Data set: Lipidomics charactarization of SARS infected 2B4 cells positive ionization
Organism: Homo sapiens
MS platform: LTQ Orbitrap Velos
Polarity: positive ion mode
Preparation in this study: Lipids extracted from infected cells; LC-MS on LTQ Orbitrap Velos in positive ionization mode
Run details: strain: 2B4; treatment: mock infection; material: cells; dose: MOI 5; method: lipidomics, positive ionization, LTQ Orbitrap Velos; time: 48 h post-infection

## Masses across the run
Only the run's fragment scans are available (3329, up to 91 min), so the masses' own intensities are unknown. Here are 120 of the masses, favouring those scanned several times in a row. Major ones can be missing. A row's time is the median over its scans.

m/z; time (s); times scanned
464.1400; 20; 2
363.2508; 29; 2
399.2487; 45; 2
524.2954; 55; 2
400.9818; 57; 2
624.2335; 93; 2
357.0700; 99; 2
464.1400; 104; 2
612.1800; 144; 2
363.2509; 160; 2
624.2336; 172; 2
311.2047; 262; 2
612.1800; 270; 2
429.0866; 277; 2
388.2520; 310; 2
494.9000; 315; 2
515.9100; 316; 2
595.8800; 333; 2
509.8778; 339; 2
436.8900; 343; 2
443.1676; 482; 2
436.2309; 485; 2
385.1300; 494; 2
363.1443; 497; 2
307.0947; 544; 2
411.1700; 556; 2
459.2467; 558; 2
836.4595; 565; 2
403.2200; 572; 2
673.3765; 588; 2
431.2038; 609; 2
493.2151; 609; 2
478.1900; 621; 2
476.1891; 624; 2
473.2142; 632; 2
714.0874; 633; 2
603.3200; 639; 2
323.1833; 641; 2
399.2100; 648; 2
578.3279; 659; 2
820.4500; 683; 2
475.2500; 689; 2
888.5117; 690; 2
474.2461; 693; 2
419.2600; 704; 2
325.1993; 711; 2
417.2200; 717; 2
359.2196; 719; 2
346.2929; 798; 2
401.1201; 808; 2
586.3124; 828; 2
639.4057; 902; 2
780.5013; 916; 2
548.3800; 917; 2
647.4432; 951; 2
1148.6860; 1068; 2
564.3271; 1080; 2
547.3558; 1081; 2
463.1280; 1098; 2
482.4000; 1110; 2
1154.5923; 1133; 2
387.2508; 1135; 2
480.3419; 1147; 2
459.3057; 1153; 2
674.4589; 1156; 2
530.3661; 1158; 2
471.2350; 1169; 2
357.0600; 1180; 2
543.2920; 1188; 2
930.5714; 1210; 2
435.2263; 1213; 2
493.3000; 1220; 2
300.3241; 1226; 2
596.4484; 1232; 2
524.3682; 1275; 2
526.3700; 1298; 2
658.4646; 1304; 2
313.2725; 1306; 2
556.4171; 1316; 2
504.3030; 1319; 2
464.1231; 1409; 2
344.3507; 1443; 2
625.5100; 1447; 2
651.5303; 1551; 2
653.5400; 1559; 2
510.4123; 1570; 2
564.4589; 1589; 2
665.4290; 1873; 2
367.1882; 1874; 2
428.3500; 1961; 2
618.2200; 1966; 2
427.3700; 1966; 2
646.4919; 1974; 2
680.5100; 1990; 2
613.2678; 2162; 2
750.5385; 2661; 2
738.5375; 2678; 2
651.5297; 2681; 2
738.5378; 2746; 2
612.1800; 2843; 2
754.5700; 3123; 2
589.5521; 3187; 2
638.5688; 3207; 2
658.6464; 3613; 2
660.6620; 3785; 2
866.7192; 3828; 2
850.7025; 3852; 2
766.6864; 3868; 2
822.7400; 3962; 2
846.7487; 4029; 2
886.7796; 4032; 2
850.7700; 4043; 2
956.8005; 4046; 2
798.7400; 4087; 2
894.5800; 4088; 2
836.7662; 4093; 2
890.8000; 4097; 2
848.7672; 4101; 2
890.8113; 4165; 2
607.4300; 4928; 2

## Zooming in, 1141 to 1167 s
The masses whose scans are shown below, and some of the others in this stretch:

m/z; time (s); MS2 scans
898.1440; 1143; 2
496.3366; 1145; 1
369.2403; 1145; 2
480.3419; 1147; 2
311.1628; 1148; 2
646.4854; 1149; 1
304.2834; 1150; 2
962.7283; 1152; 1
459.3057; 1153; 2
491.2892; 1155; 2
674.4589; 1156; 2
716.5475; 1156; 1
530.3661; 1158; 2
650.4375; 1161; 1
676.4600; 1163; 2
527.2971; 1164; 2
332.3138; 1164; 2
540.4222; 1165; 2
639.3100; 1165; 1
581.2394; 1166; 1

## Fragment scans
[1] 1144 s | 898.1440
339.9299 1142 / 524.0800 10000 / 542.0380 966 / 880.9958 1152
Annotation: Ion formula probably C26H43N7O20P3S+.
Possible structures for C26H42N7O20P3S [M+H]+ (probability): citramalyl-CoA, CC(O)(CC(=O)SCCNC(=O)CCNC(=O)C(O)C(C)(C)COP(=O)(O)OP(=O)(O)OCC1OC(n2cnc3c(N)ncnc32)C(O)C1OP(=O)(O)O)C(=O)O, p=0.42 | 2-hydroxyglutaryl-CoA, CC(C)(COP(=O)(O)OP(=O)(O)OCC1OC(n2cnc3c(N)ncnc32)C(O)C1OP(=O)(O)O)C(O)C(=O)NCCC(=O)NCCSC(=O)C(O)CCC(=O)O, p=0.05 | CC(C)(COP(=O)(O)OP(=O)(O)OCC1OC(n2cnc3c(N)ncnc32)C(O)C1OP(=O)(O)O)C(O)C(=O)NCCC(=O)NCCSC(=O)CC(O)CC(=O)O, p=0.04 | not listed, p=0.49

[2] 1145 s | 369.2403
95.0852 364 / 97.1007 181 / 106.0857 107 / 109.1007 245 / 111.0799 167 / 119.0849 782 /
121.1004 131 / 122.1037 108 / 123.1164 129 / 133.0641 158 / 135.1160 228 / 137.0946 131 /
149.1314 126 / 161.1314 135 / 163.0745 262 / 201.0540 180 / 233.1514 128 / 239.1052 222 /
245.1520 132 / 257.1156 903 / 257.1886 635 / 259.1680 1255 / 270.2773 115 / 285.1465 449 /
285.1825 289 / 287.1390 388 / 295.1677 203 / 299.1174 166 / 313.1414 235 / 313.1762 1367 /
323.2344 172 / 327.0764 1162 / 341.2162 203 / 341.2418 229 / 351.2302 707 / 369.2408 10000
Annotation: Composition C24H33O3+; not identified further.
Assigned peaks: 369.2408 precursor | 351.2302 C24H31O2+ loss of H2O | 323.2344 C23H31O+ loss of CH2O2 | 295.1677 C20H23O2+ loss of C4H10O | 285.1825 C19H25O2+ loss of C5H8O | 285.1465 C18H21O3+ loss of C6H12 | 259.1680 C17H23O2+ | 257.1886 C18H25O+ | 257.1156 C16H17O3+ | 245.1520 C16H21O2+ | 239.1052 C16H15O2+ | 233.1514 C15H21O2+ | 201.0540 C12H9O3+ | 163.0745 C10H11O2+ | 161.1314 C12H17+ | 149.1314 C11H17+ | 137.0946 C9H13O+ | 135.1160 C10H15+ | 133.0641 C9H9O+ | 123.1164 C9H15+ | 121.1004 C9H13+ | 119.0849 C9H11+ | 111.0799 C7H11O+ | 109.1007 C8H13+ | 97.1007 C7H13+ | 95.0852 C7H11+

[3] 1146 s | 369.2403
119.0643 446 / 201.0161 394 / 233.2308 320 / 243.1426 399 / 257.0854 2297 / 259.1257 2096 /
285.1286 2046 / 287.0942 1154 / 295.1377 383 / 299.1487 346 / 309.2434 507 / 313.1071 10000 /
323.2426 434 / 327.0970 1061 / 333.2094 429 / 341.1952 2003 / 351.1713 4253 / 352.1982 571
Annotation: Composition C24H33O3+; not identified further. A better scan would help confirm this. Some main peaks are unassigned, so the spectrum may be mixed.

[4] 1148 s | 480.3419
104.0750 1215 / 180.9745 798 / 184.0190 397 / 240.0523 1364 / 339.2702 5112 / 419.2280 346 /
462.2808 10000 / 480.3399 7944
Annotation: Composition C24H51NO6P+; not identified further. A better scan would help confirm this. Some main peaks are unassigned, so the spectrum may be mixed.

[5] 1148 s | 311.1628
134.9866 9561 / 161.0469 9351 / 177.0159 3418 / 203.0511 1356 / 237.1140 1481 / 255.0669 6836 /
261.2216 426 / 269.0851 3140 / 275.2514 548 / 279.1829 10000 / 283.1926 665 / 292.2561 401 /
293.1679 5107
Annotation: Composition C20H23O3+; not identified further. A better scan would help confirm this. Some main peaks are unassigned, so the spectrum may be mixed.

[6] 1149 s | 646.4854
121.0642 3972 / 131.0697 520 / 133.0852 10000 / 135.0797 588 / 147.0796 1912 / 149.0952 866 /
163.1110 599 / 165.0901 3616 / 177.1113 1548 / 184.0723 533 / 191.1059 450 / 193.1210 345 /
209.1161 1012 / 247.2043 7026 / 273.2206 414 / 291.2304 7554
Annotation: C35H68NO9+; most likely C35H64O9 as [M+NH4]+. No structure assigned. Class: Phenol ethers.
Possible structures for C35H64O9 [M+NH4]+ (probability): CCCCCCCCCc1ccc(OCCOCCOCCOCCOCCOCCOCCOCCOCCCC)cc1, p=0.08 | CCCCCCCCCc1ccc(OCCOCCOCCOCCOCCOCCOCCOCCOC(C)(C)C)cc1 (in silico), p=0.06 | not listed, p=0.86
Assigned peaks: 291.2304 C19H31O2+ | 273.2206 C19H29O+ | 247.2043 C17H27O+ | 209.1161 C12H17O3+ | 191.1059 C12H15O2+ | 165.0901 C10H13O2+ | 163.1110 C11H15O+ | 149.0952 C10H13O+ | 147.0796 C10H11O+ | 135.0797 C9H11O+ | 131.0697 C6H11O3+ | 121.0642 C8H9O+

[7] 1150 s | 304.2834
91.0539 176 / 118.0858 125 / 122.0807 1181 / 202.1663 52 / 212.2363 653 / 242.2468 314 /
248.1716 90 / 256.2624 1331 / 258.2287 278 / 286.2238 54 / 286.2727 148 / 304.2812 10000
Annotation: [M+H]+ of C17H37NO3; a weak lead is N,N-bis(2-hydroxyethyl)tridecan-1-amine oxide, CCCCCCCCCCCCC[N+]([O-])(CCO)CCO or something close to it. Class: Organonitrogen compounds.
Possible structures for C17H37NO3 [M+H]+ (probability): N,N-bis(2-hydroxyethyl)tridecan-1-amine oxide, CCCCCCCCCCCCC[N+]([O-])(CCO)CCO, p=0.36 | not listed, p=0.64
Assigned peaks: 304.2812 precursor | 286.2727 C17H36NO2+ loss of H2O | 256.2624 C16H34NO+ loss of CH4O2 | 242.2468 C15H32NO+ loss of C2H6O2 | 212.2363 C14H30N+ loss of C3H8O3 | 122.0807 C4H12NO3+ | 118.0858 C5H12NO2+ | 91.0539 C7H7+

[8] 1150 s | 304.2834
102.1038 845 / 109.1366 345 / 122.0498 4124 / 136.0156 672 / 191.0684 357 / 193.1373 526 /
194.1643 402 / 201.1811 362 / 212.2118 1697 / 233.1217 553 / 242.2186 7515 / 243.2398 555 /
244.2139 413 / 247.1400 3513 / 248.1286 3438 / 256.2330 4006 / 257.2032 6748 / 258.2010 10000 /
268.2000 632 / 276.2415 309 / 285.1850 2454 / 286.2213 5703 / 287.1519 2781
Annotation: Composition C17H38NO3+; not identified further. A better scan would help confirm this. Some main peaks are unassigned, so the spectrum may be mixed.

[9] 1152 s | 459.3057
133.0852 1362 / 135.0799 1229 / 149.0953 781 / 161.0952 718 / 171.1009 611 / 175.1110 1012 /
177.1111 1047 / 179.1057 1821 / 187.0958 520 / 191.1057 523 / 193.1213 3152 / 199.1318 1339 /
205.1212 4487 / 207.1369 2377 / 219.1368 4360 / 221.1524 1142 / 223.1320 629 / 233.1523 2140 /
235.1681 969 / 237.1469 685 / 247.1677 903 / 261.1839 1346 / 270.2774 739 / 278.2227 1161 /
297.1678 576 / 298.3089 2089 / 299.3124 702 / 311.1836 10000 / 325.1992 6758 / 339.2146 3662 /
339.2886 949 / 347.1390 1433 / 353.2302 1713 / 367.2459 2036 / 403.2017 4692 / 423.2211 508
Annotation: By mass alone: 171.1009 C9H15O3+, 149.0953 C10H13O+, 135.0799 C9H11O+, 133.0852 C6H13O3+. No formula scored well. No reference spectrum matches.

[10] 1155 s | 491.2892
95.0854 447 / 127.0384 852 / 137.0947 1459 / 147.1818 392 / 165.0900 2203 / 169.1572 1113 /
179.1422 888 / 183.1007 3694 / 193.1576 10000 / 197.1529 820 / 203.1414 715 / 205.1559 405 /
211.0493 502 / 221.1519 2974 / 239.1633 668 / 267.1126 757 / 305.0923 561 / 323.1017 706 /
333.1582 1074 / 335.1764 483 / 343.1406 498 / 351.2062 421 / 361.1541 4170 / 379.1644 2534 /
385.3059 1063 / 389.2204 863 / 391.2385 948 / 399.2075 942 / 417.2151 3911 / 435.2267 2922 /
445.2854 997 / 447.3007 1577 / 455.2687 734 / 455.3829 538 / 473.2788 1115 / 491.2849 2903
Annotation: Neutral losses: H2O to 473.2788, CO2 to 447.3007, C4H8 to 435.2267. By mass alone: 127.0384 C6H7O3+. Candidate ion formulas, none certain: C28H44O5P+, score 0.50. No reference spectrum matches.

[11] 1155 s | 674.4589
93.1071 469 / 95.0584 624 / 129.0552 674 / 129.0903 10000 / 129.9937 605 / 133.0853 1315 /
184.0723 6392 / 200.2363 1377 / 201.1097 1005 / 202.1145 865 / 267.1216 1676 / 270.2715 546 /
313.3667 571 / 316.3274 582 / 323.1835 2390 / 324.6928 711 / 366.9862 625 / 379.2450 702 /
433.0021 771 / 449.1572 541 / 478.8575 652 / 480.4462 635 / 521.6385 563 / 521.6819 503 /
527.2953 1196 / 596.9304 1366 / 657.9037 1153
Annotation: By mass alone: 133.0853 C6H13O3+, 129.0903 C7H13O2+. No formula scored well. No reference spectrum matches.

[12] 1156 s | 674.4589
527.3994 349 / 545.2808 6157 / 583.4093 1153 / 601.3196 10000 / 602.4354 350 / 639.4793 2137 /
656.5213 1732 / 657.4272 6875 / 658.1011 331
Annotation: Ion formula probably C39H64NO8+. A better scan would help confirm this. Some main peaks are unassigned, so the spectrum may be mixed.

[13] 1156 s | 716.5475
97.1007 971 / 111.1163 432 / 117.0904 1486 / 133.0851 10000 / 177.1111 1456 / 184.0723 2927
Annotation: [M+NH4]+ of C36H74O12; a weak lead is CCCCCCCCCCCCCCOCCOCCOCCOCCOCCOCCOCCOCCOCCOCCOCCO or something close to it. Class: Organooxygen compounds.
Assigned peaks: 177.1111 C8H17O4+ | 133.0851 C6H13O3+ | 117.0904 C6H13O2+ | 111.1163 C8H15+ | 97.1007 C7H13+

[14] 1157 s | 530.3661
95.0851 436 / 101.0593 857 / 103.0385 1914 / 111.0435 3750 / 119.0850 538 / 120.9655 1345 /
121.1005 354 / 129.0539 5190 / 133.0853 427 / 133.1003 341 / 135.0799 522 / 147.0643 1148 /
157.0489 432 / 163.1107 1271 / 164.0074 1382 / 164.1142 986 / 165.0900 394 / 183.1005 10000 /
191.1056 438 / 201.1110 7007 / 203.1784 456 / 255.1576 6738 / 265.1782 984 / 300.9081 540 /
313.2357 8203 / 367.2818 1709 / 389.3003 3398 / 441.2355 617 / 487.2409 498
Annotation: By mass alone: 135.0799 C9H11O+, 129.0539 C6H9O3+, 119.0850 C9H11+, 111.0435 C6H7O2+, 103.0385 C4H7O3+, 101.0593 C5H9O2+. No formula scored well. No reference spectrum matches.

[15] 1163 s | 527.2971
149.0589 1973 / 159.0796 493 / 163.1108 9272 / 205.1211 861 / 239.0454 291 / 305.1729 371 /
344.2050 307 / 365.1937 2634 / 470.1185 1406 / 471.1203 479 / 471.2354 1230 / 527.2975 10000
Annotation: C31H43O7+; most likely C31H42O7 as [M+H]+. No structure assigned.
Possible structures (probability): CC(C)(C)c1cc(CCC(=O)OCC2(COC(=O)CCc3ccc(O)c(C(C)(C)C)c3)COC2)ccc1O as [M+H]+ (in silico), p=0.17 | CC(C)(C)c1cc(CCC(=O)OCC(CO)(CO)COC(=O)CCc2ccc(O)c(C(C)(C)C)c2)ccc1O as [M+H-H2O]+, p=0.10 | not listed, p=0.73
Assigned peaks: 527.2975 precursor | 471.2354 C27H35O7+ loss of C4H8 | 365.1937 C20H29O6+ | 305.1729 C18H25O4+ | 205.1211 C13H17O2+ | 163.1108 C11H15O+ | 159.0796 C11H11O+ | 149.0589 C9H9O2+

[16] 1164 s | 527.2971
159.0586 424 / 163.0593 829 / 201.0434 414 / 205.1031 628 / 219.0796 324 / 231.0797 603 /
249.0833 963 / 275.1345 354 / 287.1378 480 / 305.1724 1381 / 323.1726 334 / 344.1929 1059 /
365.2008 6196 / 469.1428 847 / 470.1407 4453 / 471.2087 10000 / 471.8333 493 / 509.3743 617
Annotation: Ion formula probably C31H43O7+. A better scan would help confirm this. Some main peaks are unassigned, so the spectrum may be mixed.

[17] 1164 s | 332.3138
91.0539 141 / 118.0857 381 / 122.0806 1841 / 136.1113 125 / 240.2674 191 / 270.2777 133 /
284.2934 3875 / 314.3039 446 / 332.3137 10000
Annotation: Ion formula probably C19H42NO3+.
Assigned peaks: 332.3137 precursor | 314.3039 C19H40NO2+ loss of H2O | 284.2934 C18H38NO+ loss of CH4O2 | 240.2674 C16H34N+ loss of C3H8O3 | 122.0806 C4H12NO3+ | 118.0857 C5H12NO2+

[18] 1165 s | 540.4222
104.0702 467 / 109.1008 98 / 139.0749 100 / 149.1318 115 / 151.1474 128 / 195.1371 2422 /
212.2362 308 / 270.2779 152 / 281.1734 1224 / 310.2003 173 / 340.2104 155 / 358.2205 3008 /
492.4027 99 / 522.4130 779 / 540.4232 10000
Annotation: Ion formula probably C31H58NO6+.
Assigned peaks: 540.4232 precursor | 522.4130 C31H56NO5+ loss of H2O | 358.2205 C18H32NO6+ | 340.2104 C18H30NO5+ | 310.2003 C17H28NO4+ | 281.1734 C16H25O4+ | 270.2779 C17H36NO+ | 212.2362 C14H30N+ | 195.1371 C12H19O2+ | 151.1474 C11H19+ | 104.0702 C4H10NO2+

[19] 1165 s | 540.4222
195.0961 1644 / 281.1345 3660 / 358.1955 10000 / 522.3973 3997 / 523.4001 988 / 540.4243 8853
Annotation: Ion formula probably C31H58NO6+. A better scan would help confirm this. Some main peaks are unassigned, so the spectrum may be mixed.

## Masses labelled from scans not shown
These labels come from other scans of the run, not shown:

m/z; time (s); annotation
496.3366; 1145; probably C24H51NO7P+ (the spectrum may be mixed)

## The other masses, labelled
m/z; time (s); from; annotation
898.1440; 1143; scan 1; tentatively C26H43N7O20P3S+
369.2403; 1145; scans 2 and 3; C24H33O3+
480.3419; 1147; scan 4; probably C24H51NO6P+ (the spectrum may be mixed)
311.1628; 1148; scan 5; probably C20H23O3+ (the spectrum may be mixed)
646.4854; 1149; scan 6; probably C35H64O9 [M+NH4]+
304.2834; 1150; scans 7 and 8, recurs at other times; tentatively N,N-bis(2-hydroxyethyl)tridecan-1-amine oxide or an isomer, C17H37NO3 [M+H]+, usually a lab contaminant (perhaps background, or a peak's tail)
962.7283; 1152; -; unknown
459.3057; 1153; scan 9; unknown
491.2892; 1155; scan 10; unknown
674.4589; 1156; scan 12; tentatively C39H64NO8+ (the spectrum may be mixed)
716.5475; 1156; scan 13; tentatively CCCCCCCCCCCCCCOCCOCCOCCOCCOCCOCCOCCOCCOCCOCCOCCO or an isomer, C36H74O12 [M+NH4]+, usually a lab contaminant
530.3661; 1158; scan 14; unknown
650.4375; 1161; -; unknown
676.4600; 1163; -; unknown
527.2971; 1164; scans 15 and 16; probably C31H42O7 [M+H]+
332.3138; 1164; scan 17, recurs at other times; tentatively C19H42NO3+ (perhaps background, or a peak's tail)
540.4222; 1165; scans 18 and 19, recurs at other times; tentatively C31H58NO6+ (perhaps background, or a peak's tail)
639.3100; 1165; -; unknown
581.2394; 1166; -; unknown